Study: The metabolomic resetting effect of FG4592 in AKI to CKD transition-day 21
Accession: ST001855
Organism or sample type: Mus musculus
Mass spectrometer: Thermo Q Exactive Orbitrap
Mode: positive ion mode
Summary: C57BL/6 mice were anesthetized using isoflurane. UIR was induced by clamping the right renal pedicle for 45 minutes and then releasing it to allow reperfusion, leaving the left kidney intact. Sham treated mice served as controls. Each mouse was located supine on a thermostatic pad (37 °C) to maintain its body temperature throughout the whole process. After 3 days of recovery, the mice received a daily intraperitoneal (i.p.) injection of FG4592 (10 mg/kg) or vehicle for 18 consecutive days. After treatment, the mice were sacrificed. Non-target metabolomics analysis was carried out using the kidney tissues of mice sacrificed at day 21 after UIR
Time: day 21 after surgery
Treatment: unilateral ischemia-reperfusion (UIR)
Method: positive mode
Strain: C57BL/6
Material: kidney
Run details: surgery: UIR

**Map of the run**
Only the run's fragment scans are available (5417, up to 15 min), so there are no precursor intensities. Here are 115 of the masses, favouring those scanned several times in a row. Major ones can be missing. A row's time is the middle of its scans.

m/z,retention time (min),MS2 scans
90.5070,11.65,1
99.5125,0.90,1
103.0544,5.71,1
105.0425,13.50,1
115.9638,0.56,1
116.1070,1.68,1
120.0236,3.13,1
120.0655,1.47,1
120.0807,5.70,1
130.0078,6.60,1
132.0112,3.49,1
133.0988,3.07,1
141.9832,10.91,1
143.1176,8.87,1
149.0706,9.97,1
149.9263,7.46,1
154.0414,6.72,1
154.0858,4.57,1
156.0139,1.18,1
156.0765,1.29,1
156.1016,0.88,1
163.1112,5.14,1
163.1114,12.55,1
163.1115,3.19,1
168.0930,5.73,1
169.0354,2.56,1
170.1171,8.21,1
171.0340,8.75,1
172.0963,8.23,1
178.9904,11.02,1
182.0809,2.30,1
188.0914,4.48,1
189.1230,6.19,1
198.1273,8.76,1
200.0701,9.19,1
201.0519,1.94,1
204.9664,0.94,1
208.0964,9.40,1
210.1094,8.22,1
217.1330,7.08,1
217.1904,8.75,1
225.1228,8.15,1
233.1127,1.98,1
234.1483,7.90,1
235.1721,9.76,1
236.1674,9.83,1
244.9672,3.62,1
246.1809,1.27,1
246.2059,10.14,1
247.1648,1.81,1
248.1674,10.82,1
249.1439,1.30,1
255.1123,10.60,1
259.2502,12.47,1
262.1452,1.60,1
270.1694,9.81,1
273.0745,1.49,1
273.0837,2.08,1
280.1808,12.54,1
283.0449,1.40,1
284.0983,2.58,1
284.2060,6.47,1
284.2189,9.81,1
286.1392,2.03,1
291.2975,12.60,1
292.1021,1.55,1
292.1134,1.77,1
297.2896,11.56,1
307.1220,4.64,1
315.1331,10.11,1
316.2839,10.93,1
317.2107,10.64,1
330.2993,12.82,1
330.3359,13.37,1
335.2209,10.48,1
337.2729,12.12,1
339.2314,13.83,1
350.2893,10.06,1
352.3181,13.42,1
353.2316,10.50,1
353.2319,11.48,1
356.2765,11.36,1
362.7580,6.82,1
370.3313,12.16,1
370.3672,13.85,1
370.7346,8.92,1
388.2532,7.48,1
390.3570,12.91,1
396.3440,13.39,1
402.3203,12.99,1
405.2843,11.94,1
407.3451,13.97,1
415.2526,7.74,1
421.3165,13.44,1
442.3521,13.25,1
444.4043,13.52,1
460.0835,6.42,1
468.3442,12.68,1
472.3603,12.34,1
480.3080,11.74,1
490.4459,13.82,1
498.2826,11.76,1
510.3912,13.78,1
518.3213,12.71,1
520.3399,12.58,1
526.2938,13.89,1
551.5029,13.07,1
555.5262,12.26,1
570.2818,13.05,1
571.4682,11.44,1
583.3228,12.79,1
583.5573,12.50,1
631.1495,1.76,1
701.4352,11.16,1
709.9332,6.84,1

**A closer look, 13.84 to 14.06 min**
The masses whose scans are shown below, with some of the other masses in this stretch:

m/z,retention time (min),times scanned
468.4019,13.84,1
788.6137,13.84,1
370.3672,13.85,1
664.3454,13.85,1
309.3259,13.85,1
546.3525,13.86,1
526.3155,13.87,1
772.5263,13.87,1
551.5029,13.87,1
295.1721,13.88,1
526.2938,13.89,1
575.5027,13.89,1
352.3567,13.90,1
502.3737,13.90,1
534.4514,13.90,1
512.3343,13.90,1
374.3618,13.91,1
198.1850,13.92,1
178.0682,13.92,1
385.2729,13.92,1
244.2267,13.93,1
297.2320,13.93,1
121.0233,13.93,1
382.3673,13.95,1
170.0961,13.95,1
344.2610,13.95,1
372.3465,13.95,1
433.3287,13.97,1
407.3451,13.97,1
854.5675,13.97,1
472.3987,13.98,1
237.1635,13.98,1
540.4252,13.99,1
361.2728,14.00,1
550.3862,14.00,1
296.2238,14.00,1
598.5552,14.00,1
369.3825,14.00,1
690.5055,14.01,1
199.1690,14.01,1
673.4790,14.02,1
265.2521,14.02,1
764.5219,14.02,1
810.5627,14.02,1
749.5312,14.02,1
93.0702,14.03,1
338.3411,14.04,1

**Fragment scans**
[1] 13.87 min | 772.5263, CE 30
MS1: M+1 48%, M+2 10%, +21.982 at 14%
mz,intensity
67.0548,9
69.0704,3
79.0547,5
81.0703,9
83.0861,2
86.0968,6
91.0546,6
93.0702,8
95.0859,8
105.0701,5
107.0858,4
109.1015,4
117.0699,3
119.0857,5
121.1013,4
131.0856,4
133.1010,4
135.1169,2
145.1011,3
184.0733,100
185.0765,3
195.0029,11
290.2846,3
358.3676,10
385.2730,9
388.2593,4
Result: Assigned product ions: 358.3676 C22H48NO2+, 184.0733 C5H15NO4P+. Best ion formula, uncertain: C45H75NO7P+. Likely class: Glycerophospholipids.

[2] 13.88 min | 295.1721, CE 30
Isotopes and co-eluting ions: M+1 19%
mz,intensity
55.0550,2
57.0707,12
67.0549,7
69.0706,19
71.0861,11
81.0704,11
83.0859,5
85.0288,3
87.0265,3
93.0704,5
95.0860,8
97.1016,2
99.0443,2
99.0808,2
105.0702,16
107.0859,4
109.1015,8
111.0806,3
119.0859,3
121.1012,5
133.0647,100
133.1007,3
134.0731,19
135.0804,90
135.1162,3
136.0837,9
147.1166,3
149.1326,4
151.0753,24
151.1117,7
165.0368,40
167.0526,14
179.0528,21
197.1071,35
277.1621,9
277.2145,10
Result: Candidate ion formulas, none certain: C17H27O2S+, score 0.88. If C17H27O2S+: fragment formulas: 165.0368 C9H9OS+, 135.0804 C9H11O+, 133.0647 C9H9O+.

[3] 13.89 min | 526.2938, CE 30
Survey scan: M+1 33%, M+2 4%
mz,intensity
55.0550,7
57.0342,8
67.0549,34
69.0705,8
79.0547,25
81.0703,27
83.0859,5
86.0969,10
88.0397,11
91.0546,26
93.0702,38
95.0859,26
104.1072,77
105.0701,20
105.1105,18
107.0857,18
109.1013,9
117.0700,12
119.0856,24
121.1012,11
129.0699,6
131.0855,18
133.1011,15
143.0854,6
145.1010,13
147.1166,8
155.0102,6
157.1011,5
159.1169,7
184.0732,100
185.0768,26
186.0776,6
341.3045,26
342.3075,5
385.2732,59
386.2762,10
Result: Assigned product ions: 184.0732 C5H15NO4P+, 104.1072 C5H14NO+, 93.0702 C7H9+, 67.0549 C5H7+. The ion is C27H45NO7P+. Likely class: Glycerophospholipids.

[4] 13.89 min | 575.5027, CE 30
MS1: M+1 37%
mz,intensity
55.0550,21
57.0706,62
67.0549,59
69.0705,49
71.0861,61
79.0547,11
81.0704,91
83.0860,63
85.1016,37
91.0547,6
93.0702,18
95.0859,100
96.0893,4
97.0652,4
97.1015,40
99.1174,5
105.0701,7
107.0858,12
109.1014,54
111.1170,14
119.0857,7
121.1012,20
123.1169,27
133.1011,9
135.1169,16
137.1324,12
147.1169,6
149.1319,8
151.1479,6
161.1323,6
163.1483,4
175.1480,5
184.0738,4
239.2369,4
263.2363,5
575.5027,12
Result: Fragments: 95.0859 C7H11+, 83.0860 C6H11+, 81.0704 C6H9+, 57.0706 C4H9+. The ion is C37H67O4+.

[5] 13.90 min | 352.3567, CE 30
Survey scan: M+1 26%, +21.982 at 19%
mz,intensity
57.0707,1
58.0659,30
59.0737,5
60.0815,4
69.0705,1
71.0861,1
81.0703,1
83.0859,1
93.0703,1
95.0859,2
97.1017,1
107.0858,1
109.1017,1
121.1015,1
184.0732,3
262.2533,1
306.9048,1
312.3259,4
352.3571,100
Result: Fragments: 312.3259 C20H42NO+, 60.0815 C3H10N+, 58.0659 C3H8N+. The ion is C23H46NO+.
Structure candidates for C23H46NO [M]+, most likely first:
- 8% CCCCCCCCC=CCCCCCCCCC(=O)C[N+](C)(C)C (in silico)
- 4% trimethyl-[(Z)-3-oxoicos-11-en-2-yl]azanium, CCCCCCCCC=CCCCCCCCC(=O)C(C)[N+](C)(C)C
- 88% something else

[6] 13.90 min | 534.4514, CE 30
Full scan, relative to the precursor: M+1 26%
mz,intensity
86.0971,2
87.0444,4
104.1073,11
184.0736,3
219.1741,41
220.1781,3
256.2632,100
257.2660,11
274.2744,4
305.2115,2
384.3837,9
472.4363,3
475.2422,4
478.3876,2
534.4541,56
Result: Assigned product ions: 384.3837 C24H50NO2+, 256.2632 C16H34NO+, 219.1741 C15H23O+, 104.1073 C5H14NO+, 87.0444 C4H7O2+. Best ion formula, uncertain: C33H60NO4+.

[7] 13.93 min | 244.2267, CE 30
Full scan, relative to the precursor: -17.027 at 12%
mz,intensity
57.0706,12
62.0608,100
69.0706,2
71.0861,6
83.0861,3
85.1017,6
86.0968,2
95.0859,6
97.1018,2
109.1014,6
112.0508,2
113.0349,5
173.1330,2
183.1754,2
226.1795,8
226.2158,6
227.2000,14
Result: Assigned ions: 227.2000 C14H27O2+, 62.0608 C2H8NO+. Fragments are those of a N-acylethanolamine. Mass fits NAE 12:0, C14H29NO2, as [M+H]+.

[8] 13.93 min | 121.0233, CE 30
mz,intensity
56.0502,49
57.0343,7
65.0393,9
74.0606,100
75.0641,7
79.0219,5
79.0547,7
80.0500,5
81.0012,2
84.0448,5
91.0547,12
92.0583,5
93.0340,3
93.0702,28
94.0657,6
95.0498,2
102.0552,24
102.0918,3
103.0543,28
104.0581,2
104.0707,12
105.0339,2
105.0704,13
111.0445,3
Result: No confident match or formula. The spectrum may be mixed.

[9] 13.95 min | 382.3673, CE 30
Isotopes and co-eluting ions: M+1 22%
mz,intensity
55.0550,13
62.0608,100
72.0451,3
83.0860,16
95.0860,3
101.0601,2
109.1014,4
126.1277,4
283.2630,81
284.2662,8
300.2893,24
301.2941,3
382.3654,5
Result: Assigned product ions: 300.2893 C18H38NO2+, 283.2630 C18H35O2+, 109.1014 C8H13+, 83.0860 C6H11+, 62.0608 C2H8NO+, 55.0550 C4H7+. N-acylethanolamine; NAE 22:1; C24H47NO2; [M+H]+.

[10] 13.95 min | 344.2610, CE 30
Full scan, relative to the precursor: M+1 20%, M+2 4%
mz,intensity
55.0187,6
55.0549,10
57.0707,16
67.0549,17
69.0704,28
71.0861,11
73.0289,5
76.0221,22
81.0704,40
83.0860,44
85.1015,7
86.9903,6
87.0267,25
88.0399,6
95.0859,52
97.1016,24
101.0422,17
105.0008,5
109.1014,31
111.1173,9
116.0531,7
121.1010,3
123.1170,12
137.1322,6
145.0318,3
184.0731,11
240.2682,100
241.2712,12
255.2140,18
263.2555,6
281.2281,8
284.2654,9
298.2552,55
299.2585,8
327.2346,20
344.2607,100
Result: Fragments: 240.2682 C16H34N+, 109.1014 C8H13+, 95.0859 C7H11+, 83.0860 C6H11+, 81.0704 C6H9+, 69.0704 C5H9+. Likely formula C19H37NO2S ([M+H]+, ion C19H38NO2S+). Likely class: Carboxylic acids and derivatives.
Structure candidates for C19H37NO2S [M+H]+, most likely first:
- 21% CCCCCCCCCCCCCCCC1NC(C(=O)O)CS1 (in silico)
- 79% something else

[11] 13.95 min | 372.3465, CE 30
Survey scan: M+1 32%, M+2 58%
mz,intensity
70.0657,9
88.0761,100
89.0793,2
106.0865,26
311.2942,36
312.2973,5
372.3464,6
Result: Peaks explained: 311.2942 C20H39O2+, 106.0865 C4H12NO2+, 88.0761 C4H10NO+. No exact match. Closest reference: Lauryl diethanolamide, CCCCCCCCCCCC(=O)N(CCO)CCO ([M+H]+ 288.2533), shifted by +84.0939 (+C6H12). That gives C22H45NO3 ([M+H]+). Probably C6H12 more (longer chain); the site is not known. Treat the relationship as a lead only.

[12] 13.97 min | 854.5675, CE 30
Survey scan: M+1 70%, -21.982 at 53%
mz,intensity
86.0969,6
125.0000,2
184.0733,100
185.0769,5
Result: Level 3: PC 42:10 | C50H80NO8P | [M+H]+.

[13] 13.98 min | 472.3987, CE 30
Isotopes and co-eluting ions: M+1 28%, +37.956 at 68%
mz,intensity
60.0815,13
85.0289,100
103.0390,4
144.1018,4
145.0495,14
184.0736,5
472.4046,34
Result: Lipid: CAR 20:0;O (C27H53NO5, [M+H]+).

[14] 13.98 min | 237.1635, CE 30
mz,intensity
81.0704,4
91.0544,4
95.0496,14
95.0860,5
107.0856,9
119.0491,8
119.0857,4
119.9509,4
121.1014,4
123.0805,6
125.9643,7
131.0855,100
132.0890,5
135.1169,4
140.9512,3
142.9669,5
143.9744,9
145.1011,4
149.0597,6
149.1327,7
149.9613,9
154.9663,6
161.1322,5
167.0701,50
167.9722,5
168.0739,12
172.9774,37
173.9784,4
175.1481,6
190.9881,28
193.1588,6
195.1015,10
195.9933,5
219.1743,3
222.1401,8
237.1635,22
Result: Best ion formula, uncertain: C18H21+. The call may need more than this one scan. Much of the strong signal is not assigned to this ion. The spectrum may be mixed.

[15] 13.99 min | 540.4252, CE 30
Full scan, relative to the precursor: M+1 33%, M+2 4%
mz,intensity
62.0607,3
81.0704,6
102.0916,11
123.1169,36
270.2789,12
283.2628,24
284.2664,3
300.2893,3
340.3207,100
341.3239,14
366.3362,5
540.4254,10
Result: Fragments: 340.3207 C21H42NO2+, 123.1169 C9H15+. The ion is C31H58NO6+.

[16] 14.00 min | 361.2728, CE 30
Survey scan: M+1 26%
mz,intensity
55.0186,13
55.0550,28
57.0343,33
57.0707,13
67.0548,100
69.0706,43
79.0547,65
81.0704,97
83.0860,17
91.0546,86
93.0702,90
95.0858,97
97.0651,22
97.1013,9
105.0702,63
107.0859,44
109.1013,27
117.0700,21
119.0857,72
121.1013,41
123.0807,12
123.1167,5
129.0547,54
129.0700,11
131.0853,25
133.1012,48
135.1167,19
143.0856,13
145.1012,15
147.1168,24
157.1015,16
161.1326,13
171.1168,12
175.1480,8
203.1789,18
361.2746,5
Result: Fragments: 95.0858 C7H11+, 93.0702 C7H9+, 81.0704 C6H9+, 67.0548 C5H7+. The ion is C23H37O3+.

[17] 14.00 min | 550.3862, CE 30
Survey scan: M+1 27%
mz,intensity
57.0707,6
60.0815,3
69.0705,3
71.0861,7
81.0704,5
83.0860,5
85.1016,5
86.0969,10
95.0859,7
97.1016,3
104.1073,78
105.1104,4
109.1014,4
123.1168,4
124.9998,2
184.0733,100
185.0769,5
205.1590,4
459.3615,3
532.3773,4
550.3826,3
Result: Assigned ions: 184.0733 C5H15NO4P+, 104.1073 C5H14NO+, 86.0969 C5H12N+. Lipid: LPC 20:1 (C28H56NO7P, [M+H]+).

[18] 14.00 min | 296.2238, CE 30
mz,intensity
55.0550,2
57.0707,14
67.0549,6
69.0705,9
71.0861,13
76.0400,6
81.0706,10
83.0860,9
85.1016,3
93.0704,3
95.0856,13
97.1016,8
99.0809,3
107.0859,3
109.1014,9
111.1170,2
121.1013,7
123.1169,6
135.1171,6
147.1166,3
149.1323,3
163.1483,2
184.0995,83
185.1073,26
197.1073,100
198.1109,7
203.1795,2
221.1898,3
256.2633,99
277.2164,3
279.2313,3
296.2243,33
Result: Low-mass fragments fit 109.1014 C8H13+, 95.0856 C7H11+, 83.0860 C6H11+, 81.0706 C6H9+, 71.0861 C5H11+.

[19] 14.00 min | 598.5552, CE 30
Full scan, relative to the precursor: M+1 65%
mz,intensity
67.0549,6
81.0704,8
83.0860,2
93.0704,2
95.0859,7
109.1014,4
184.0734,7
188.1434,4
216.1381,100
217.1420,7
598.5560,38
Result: Peaks explained: 216.1381 C14H18NO+, 81.0704 C6H9+. The ion is best explained as C40H72NO2+.

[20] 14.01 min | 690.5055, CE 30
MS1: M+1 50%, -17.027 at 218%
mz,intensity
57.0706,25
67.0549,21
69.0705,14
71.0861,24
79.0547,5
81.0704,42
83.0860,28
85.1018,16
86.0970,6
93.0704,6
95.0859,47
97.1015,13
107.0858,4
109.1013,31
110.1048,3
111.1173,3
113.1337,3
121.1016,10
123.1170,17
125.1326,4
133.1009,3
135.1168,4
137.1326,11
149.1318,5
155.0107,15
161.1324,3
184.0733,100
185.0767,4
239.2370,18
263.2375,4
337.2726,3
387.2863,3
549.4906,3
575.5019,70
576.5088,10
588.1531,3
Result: Assigned product ions: 184.0733 C5H15NO4P+, 109.1013 C8H13+, 95.0859 C7H11+, 83.0860 C6H11+, 81.0704 C6H9+, 57.0706 C4H9+. [M+H]+ of PC 29:1, C37H72NO8P (rule-based lipid annotation).

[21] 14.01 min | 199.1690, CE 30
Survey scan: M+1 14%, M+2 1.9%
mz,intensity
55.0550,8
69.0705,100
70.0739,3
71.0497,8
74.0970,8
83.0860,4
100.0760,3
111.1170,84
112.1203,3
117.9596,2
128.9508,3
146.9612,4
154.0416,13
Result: Fragments: 111.1170 C8H15+, 69.0705 C5H9+. The ion is C12H23O2+.
Structure candidates for C12H24O3 [M+H-H2O]+, most likely first:
- 16% CC(C)C(=O)OCC(C)(C)C(O)C(C)C
- 84% something else

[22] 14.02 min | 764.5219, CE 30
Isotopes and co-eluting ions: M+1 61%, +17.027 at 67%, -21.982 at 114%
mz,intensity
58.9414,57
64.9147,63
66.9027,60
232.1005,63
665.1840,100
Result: The ion is C43H75NO8P+. A better scan would help confirm this. Much of the strong signal is not assigned to this ion.

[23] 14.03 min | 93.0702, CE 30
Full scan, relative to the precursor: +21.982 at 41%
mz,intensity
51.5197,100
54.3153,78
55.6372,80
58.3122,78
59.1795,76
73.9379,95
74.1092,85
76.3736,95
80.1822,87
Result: Best ion formula, uncertain: C7H9+. Possibly formed in the source. Much of the strong signal is not assigned to this ion.

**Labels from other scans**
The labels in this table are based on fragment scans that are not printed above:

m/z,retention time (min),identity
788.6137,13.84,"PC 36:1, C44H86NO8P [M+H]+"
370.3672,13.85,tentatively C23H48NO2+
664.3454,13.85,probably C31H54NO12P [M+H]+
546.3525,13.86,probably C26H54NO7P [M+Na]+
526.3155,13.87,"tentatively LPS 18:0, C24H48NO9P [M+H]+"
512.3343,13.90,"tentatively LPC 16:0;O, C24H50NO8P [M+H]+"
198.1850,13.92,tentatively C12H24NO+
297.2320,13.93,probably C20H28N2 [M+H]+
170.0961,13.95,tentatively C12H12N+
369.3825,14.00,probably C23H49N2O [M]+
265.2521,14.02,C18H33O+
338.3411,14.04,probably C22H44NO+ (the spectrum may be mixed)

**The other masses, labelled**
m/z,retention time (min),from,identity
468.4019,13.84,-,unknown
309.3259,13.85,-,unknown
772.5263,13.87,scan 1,tentatively C45H75NO7P+
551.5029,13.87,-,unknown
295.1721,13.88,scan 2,unknown
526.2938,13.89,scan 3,C27H45NO7P+
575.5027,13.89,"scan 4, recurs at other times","C37H67O4+ (perhaps background, or a peak's tail)"
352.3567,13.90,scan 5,C23H46NO+
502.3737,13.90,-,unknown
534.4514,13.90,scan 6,tentatively C33H60NO4+
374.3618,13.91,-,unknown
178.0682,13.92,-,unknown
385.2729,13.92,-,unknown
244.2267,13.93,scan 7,"NAE 12:0, C14H29NO2 [M+H]+"
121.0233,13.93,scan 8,unknown
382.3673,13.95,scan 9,"NAE 22:1, C24H47NO2 [M+H]+"
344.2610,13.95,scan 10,probably C19H37NO2S [M+H]+
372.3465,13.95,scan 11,probably C22H45NO3 [M+H]+
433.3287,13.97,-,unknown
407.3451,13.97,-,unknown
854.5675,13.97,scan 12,"PC 42:10, C50H80NO8P [M+H]+"
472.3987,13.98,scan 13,"CAR 20:0;O, C27H53NO5 [M+H]+"
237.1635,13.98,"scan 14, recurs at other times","tentatively C18H21+ (the spectrum may be mixed) (perhaps background, or a peak's tail)"
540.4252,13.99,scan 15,C31H58NO6+
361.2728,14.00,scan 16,C23H37O3+
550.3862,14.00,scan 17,"LPC 20:1, C28H56NO7P [M+H]+"
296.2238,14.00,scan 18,unknown
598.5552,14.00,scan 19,C40H72NO2+
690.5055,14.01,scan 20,"PC 29:1, C37H72NO8P [M+H]+"
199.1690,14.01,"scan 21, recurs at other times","C12H23O2+ (perhaps background, or a peak's tail)"
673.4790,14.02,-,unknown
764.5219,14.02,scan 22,probably C43H75NO8P+ (the spectrum may be mixed)
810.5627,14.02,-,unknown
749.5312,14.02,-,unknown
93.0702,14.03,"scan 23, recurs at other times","tentatively C7H9+ (the spectrum may be mixed) (perhaps background, or a peak's tail)"